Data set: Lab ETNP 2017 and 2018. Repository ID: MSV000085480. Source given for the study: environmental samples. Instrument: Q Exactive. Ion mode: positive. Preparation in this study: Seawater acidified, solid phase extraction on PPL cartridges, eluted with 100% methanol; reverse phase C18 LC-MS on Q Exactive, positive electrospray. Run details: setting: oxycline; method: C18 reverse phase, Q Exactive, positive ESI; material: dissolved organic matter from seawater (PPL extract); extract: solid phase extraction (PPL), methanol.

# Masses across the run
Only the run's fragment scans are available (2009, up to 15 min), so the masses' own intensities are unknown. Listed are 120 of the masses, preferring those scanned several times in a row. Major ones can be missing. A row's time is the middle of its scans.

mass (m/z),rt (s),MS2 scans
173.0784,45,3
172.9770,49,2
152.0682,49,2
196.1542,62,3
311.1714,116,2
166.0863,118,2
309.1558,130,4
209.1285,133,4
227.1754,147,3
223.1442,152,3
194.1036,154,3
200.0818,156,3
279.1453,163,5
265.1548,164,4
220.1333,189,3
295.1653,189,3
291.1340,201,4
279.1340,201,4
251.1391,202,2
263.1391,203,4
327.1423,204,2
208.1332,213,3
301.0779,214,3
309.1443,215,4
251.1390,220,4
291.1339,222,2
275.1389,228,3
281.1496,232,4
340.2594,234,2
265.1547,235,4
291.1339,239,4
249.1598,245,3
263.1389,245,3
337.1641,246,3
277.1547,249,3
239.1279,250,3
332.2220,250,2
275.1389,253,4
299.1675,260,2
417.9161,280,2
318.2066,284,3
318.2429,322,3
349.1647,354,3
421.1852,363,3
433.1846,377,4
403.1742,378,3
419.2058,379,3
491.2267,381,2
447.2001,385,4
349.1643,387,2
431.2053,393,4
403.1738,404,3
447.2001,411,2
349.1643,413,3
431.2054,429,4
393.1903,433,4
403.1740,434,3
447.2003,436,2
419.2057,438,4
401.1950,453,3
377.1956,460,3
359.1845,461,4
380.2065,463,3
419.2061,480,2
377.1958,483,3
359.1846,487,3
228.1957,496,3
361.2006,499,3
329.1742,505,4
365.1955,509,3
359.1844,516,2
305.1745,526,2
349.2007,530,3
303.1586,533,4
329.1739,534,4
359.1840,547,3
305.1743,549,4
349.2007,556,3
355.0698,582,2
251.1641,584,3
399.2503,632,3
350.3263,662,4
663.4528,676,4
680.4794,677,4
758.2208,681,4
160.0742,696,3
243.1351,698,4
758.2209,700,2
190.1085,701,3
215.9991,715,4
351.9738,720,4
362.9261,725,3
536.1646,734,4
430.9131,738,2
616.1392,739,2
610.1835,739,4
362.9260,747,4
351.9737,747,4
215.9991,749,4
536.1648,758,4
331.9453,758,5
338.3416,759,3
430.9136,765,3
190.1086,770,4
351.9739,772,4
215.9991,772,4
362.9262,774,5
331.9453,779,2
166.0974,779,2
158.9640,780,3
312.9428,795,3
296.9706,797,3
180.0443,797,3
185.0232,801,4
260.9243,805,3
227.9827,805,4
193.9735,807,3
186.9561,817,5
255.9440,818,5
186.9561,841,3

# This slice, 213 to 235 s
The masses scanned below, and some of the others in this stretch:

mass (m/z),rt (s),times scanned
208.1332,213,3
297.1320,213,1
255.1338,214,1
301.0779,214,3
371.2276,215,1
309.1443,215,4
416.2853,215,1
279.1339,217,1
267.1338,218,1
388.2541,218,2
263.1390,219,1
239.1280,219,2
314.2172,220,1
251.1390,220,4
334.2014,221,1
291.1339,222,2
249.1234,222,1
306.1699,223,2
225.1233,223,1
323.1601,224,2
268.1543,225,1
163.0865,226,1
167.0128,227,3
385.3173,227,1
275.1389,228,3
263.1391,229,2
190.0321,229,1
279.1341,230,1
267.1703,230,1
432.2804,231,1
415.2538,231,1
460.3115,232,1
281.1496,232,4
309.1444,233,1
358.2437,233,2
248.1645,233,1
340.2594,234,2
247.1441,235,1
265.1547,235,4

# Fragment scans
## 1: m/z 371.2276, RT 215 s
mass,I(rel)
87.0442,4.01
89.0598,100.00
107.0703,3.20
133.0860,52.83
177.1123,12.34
C16H34O9, seen as [M+H]+; assigned to Octaethylene glycol, OCCOCCOCCOCCOCCOCCOCCOCCO. (p = 0.92). Class: Organooxygen compounds.
Ranked candidates for C16H34O9 [M+H]+: Octaethylene glycol, OCCOCCOCCOCCOCCOCCOCCOCCO, p=0.92; not listed, p=0.08

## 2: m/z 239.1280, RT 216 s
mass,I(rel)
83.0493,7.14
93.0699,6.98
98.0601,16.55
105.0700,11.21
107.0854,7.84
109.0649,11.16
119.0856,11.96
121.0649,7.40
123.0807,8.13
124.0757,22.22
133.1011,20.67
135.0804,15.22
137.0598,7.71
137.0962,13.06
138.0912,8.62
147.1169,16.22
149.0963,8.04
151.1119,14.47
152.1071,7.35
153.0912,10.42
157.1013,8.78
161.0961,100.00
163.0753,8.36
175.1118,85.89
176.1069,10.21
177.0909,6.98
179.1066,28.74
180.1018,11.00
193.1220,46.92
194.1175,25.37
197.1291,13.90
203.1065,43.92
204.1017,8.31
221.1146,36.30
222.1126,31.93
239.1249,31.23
Assigned ions: 175.1118 C12H15O+, 161.0961 C11H13O+. Ion formula C13H19O4+; adduct and structure open. (p = 1.00)

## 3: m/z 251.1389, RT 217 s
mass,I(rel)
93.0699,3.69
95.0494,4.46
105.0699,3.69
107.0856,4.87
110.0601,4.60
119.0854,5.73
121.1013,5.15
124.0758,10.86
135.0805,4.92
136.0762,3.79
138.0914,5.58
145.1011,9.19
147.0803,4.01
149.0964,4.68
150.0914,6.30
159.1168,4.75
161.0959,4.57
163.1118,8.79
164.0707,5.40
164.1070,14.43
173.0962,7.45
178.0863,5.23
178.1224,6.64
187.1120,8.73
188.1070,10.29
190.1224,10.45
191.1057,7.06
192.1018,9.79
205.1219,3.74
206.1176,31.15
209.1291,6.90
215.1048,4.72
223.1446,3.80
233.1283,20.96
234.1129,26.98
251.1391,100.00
Likely formula C13H18N2O3 ([M+H]+, ion C13H19N2O3+). (p = 0.71)

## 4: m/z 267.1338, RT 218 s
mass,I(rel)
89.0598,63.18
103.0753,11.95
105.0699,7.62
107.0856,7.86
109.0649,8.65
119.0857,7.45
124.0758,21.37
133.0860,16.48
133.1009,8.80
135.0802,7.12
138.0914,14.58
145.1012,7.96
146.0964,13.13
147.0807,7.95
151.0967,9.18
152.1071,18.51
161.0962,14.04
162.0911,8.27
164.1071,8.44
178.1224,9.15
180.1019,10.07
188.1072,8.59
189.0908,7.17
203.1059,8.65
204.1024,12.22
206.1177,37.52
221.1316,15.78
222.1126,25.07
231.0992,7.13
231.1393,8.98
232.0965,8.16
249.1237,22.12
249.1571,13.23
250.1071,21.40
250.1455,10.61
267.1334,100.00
Fragments: 250.1071 C13H16NO4+, 249.1237 C13H17N2O3+, 222.1126 C12H16NO3+, 206.1177 C12H16NO2+, 124.0758 C7H10NO+, 89.0598 C4H9O2+. Best ion formula, uncertain: C13H19N2O4+. (p = 0.79)

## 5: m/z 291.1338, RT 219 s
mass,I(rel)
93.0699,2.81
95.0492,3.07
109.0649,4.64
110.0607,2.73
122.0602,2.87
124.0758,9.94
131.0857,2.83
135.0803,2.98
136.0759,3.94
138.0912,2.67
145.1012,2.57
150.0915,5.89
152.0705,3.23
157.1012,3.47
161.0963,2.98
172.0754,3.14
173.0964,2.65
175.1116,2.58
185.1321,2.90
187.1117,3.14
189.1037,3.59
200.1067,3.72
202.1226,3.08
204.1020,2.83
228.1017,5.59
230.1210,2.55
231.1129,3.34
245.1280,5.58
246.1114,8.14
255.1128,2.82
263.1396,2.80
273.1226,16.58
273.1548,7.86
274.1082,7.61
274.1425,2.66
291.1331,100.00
Fragment formulas: 274.1082 C15H16NO4+, 273.1226 C15H17N2O3+, 150.0915 C9H12NO+, 124.0758 C7H10NO+. Ion formula C15H19N2O4+; adduct and structure open. (p = 0.99)

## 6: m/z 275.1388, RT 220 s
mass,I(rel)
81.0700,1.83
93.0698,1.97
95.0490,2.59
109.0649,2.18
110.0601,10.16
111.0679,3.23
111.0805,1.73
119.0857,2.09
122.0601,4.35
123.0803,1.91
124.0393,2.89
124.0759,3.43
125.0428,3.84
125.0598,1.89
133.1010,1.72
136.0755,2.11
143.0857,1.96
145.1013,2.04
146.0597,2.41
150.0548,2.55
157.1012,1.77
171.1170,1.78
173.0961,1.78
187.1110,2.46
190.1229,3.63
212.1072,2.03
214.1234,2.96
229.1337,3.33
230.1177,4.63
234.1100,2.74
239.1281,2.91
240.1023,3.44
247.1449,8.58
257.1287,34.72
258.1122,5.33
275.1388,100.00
Ion formula C15H19N2O3+; adduct and structure open. (p = 0.99)

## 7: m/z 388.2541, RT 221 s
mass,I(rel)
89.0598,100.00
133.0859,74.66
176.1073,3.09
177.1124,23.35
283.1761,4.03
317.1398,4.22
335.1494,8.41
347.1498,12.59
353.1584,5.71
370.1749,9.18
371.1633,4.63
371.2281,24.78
Elutes with scan 1, and the two masses fit one molecule, C16H34O9, as [M+H]+ there and [M+NH4]+ here. Precursor loses NH3 to 371.2281. Likely Octaethylene glycol, OCCOCCOCCOCCOCCOCCOCCOCCO (C16H34O9, [M+NH4]+). (p = 0.87).
Ranked candidates for C16H34O9 [M+NH4]+: Octaethylene glycol, OCCOCCOCCOCCOCCOCCOCCOCCO, p=0.87; not listed, p=0.13

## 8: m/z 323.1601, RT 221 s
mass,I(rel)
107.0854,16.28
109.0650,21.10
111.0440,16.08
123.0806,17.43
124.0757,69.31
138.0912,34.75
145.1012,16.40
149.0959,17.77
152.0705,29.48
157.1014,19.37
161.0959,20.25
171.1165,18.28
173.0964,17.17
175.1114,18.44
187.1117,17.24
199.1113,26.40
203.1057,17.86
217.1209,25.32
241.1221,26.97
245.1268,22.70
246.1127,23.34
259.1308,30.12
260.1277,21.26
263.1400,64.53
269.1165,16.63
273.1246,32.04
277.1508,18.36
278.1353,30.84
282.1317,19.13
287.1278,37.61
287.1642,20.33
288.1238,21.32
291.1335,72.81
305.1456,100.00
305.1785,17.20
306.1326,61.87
Precursor loses NH3 to 306.1326, CH4O to 291.1335, H2O + NH3 to 288.1238, C2H4O2 to 263.1400. Low-mass fragments fit 157.1014 C12H13+, 152.0705 C8H10NO2+, 138.0912 C8H12NO+, 124.0757 C7H10NO+, 109.0650 C7H9O+.

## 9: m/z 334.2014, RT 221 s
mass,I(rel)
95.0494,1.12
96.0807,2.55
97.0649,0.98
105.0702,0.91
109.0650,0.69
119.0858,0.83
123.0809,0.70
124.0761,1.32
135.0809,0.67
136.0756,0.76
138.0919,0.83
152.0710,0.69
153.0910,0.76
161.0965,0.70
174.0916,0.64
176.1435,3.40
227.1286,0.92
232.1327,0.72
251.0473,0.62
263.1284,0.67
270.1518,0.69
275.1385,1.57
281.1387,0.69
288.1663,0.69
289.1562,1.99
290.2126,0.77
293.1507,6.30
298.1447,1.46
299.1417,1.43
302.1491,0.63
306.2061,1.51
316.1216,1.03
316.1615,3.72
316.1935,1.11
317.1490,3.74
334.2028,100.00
Precursor loses CO to 306.2061, CO2 to 290.2126. Best ion formula, uncertain: C19H28NO4+.

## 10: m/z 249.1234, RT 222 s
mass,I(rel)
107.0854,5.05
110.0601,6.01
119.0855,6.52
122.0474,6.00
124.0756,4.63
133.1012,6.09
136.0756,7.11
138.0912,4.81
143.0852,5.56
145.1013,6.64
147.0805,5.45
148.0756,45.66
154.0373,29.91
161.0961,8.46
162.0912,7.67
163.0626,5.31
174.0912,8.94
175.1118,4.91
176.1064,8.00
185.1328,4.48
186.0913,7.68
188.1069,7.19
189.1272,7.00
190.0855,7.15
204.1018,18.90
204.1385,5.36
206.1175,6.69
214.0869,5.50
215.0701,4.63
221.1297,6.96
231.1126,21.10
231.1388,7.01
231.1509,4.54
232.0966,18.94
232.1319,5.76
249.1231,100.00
Ion formula C13H17N2O3+; adduct and structure open. (p = 0.97)

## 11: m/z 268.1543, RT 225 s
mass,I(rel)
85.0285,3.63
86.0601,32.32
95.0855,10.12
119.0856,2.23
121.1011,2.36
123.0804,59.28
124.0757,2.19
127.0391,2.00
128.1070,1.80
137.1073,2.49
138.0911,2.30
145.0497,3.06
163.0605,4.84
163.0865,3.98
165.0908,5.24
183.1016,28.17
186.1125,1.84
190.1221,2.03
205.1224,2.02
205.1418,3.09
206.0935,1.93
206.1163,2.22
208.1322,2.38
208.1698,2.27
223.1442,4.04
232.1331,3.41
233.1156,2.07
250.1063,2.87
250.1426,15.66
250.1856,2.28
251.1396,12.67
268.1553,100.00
Ion formula C14H22NO4+; adduct and structure open. (p = 0.99)

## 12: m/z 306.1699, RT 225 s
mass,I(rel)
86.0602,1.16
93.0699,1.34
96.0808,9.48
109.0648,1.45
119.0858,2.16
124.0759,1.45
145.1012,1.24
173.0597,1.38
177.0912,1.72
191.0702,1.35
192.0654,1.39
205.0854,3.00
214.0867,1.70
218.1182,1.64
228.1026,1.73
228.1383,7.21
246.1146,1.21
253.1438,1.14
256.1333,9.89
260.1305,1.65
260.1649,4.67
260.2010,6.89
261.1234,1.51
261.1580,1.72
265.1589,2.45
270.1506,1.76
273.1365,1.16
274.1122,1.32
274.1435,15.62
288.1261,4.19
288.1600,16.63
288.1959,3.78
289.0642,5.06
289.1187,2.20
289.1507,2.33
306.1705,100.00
Precursor loses H2O to 288.1600, CH4O to 274.1435, CH2O2 to 260.1649. Likely formula C17H23NO4 ([M+H]+, ion C17H24NO4+). (p = 0.85)

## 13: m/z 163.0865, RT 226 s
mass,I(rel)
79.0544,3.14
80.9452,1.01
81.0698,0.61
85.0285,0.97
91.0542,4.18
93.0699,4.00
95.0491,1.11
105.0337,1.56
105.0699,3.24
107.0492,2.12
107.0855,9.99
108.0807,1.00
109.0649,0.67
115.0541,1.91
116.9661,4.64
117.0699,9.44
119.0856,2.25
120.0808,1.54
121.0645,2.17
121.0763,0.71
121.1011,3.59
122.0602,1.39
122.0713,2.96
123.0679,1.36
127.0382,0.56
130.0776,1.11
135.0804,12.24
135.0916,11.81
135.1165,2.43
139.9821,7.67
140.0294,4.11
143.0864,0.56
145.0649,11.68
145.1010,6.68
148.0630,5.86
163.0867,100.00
Precursor loses CO to 135.0916, HNCO to 120.0808. Likely formula C9H10N2O ([M+H]+, ion C9H11N2O+).

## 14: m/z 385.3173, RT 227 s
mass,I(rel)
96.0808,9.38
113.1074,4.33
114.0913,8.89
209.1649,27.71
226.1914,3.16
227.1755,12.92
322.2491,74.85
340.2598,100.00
Precursor loses C2H7N to 340.2598. Ranked ion formulas (unconfirmed): C20H41N4O3+ 0.78. Top candidate: [M+H]+ of C20H40N4O3. Under C20H41N4O3+: assigned product ions: 340.2598 C18H34N3O3+, 322.2491 C18H32N3O2+, 227.1755 C12H23N2O2+, 209.1649 C12H21N2O+.

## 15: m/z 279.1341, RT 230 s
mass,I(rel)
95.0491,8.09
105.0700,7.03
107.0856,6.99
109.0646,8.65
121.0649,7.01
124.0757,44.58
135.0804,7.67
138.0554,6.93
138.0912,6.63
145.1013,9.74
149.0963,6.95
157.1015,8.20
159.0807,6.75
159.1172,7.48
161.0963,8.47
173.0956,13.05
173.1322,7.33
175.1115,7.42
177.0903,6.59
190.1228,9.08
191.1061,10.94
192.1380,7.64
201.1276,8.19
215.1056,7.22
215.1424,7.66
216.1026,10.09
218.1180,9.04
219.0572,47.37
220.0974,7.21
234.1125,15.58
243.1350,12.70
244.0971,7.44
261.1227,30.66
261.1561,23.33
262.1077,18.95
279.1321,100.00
Precursor loses NH3 to 262.1077, H2O to 261.1227, H2O + NH3 to 244.0971, CH3NO to 234.1125. Best ion formula, uncertain: C14H19N2O4+. A better scan would help confirm this. (p = 0.85)

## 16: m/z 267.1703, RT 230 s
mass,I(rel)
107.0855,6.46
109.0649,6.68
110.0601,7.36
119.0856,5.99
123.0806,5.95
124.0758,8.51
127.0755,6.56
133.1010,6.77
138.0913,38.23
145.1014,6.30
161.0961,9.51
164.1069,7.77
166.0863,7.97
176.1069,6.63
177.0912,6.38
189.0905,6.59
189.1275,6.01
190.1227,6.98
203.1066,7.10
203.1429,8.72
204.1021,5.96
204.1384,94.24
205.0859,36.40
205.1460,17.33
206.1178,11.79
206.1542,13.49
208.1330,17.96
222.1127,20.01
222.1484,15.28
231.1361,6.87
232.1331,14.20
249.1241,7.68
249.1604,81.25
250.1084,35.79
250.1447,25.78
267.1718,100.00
Ion formula C14H23N2O3+; adduct and structure open. (p = 1.00)

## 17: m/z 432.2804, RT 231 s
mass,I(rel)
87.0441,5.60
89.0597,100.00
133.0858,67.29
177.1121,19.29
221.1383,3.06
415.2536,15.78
Precursor loses NH3 to 415.2536. Assigned product ions: 177.1121 C8H17O4+, 133.0858 C6H13O3+, 89.0597 C4H9O2+. Likely Nonaethylene glycol, OCCOCCOCCOCCOCCOCCOCCOCCOCCO (C18H38O10, [M+NH4]+). (p = 0.88).
Ranked candidates for C18H38O10 [M+NH4]+: Nonaethylene glycol, OCCOCCOCCOCCOCCOCCOCCOCCOCCO, p=0.88; not listed, p=0.12

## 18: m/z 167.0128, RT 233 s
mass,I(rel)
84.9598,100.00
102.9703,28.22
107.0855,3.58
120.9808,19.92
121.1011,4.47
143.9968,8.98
Reads as inorganic or metal-containing ion. (p = 0.80)

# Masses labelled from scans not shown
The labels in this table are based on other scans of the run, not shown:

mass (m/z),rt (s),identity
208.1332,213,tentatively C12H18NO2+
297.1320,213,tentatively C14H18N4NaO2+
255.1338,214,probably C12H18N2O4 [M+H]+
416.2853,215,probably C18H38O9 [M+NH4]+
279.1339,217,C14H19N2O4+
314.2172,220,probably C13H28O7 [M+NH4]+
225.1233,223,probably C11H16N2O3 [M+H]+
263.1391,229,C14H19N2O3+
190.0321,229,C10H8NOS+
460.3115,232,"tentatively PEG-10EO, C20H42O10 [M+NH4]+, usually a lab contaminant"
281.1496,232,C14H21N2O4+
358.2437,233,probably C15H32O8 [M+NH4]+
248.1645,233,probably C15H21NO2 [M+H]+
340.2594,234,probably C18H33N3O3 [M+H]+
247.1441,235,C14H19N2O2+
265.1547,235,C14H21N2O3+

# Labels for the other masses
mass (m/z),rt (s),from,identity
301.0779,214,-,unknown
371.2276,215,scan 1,"Octaethylene glycol, C16H34O9 [M+H]+, usually a lab contaminant"
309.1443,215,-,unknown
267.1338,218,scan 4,tentatively C13H19N2O4+
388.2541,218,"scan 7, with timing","probably [M+NH4]+ of the molecule that gives 371.2276 (Octaethylene glycol), usually a lab contaminant"
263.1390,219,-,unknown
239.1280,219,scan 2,C13H19O4+
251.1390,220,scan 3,probably C13H18N2O3 [M+H]+
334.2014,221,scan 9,tentatively C19H28NO4+
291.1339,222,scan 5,C15H19N2O4+
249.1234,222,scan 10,C13H17N2O3+
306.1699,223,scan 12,probably C17H23NO4 [M+H]+
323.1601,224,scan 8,unknown
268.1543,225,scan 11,C14H22NO4+
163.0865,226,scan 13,probably C9H10N2O [M+H]+
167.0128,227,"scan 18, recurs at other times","probably an inorganic or metal-containing ion (perhaps background, or a peak's tail)"
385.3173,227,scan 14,unknown
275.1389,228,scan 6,C15H19N2O3+
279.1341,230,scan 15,tentatively C14H19N2O4+
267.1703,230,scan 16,C14H23N2O3+
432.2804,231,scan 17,"likely Nonaethylene glycol, C18H38O10 [M+NH4]+, usually a lab contaminant"
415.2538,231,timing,"probably [M+H]+ of the molecule that gives 432.2804 (likely Nonaethylene glycol), usually a lab contaminant"
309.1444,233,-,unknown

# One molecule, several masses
- At 215 s, 2 masses probably come from one molecule, Octaethylene glycol (C16H34O9), usually a lab contaminant: 371.2276 [M+H]+ and 388.2541 [M+NH4]+.
- At 231 s, 2 masses probably come from one molecule, likely Nonaethylene glycol (C18H38O10), usually a lab contaminant: 432.2804 [M+NH4]+ and 415.2538 [M+H]+.